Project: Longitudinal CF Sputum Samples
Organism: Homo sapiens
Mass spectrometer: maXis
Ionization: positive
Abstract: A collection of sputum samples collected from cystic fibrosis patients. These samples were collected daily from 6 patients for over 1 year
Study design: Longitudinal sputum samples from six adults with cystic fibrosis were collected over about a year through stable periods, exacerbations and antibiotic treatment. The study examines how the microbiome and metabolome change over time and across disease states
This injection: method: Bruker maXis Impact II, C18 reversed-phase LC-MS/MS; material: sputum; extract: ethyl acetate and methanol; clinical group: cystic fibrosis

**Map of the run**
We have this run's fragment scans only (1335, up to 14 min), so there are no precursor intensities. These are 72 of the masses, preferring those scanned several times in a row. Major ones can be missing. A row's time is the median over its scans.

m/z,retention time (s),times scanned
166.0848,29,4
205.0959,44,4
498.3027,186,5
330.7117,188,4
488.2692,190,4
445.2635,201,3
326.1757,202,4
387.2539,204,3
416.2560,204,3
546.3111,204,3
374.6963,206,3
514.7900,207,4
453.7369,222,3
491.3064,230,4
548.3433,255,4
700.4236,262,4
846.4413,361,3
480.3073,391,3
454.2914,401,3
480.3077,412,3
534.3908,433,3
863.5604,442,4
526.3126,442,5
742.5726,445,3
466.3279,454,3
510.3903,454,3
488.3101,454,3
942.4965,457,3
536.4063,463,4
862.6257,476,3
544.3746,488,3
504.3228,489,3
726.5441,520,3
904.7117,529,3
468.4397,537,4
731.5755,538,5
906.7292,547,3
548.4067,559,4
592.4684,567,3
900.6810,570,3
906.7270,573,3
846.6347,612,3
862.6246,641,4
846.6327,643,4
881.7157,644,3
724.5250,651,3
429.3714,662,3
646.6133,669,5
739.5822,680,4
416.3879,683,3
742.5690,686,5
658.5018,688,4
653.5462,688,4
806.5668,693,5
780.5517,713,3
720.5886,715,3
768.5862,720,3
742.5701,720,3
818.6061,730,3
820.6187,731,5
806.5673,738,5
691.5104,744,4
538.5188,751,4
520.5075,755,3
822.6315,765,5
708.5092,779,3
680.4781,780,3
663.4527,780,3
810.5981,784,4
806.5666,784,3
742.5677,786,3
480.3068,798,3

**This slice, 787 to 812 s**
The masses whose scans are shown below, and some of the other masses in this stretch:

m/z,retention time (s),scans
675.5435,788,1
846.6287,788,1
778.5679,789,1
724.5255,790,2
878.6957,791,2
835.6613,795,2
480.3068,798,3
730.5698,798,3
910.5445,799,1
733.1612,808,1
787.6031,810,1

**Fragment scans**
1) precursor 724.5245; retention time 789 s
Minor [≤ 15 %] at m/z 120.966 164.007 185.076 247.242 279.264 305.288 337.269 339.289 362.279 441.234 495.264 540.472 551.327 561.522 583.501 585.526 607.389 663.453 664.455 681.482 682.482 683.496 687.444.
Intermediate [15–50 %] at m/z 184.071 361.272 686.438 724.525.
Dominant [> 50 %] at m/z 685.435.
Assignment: Composition C39H76NNaO7P+; not identified further. Another ion of the same compound would help confirm this. Much of the strong signal is not assigned to this ion.

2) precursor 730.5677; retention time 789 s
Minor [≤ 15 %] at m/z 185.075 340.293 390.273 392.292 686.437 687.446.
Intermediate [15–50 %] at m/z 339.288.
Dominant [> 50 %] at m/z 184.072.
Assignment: Best ion formula, uncertain: C41H81NO7P+.
Annotated peaks: m/z 392.292 C27H38NO+; m/z 339.288 C21H39O3+; m/z 184.072 C5H15NO4P+

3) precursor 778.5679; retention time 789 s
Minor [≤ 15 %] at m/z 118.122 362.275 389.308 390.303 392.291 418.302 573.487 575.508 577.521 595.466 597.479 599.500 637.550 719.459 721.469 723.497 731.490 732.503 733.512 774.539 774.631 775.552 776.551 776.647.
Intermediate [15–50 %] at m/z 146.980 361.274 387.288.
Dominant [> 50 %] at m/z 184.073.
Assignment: Best ion formula, uncertain: C45H81NO7P+. Class: Glycerophospholipids. A better scan would help confirm this.
Annotated peaks: m/z 733.512 C43H74O7P+ (loss of C2H7N); m/z 637.550 C43H73O3+; m/z 599.500 C39H67O4+; m/z 575.508 C34H72O4P+; m/z 418.302 C22H45NO4P+; m/z 387.288 C25H39O3+; m/z 361.274 C26H35N+•; m/z 118.122 C6H16NO+

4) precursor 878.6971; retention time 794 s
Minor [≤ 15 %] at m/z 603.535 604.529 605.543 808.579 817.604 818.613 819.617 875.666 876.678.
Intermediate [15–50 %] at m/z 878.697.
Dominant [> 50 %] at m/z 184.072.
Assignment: C52H97NO7P+; most likely C52H96NO7P as [M+H]+. No structure assigned.
Annotated peaks: m/z 878.697 C52H97NO7P+ precursor; m/z 605.543 C39H73O4+; m/z 184.072 C5H15NO4P+

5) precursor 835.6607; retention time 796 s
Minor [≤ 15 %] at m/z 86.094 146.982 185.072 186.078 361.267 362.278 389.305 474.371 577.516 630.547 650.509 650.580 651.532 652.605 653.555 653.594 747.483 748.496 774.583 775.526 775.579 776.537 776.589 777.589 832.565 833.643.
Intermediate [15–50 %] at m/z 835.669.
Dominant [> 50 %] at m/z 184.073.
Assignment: Composition C47H93N2NaO6P+; not identified further. A better scan would help confirm this.
Annotated peaks: m/z 776.589 C44H84NNaO6P+ (loss of C3H9N); m/z 146.982 C4H4O4P+

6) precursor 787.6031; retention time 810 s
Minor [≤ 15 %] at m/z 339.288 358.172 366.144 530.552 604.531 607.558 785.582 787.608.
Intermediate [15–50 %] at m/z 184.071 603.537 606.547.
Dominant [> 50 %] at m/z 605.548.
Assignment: Best ion formula, uncertain: C44H85NO8P+. What was isolated is the M+1 isotope of that ion.

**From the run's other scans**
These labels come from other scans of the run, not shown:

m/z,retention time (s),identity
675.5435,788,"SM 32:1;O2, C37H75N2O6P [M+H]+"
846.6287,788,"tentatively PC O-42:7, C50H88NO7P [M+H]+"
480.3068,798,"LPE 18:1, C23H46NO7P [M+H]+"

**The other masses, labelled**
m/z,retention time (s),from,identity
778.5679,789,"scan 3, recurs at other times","tentatively C45H81NO7P+ (perhaps background, or a peak's tail)"
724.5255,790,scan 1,probably C39H76NNaO7P+ (the spectrum may be mixed)
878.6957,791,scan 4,probably C52H96NO7P [M+H]+
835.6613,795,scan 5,probably C47H93N2NaO6P+
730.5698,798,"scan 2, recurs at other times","tentatively C41H81NO7P+ (perhaps background, or a peak's tail)"
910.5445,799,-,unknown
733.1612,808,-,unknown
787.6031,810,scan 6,perhaps an isotope peak of C44H85NO8P+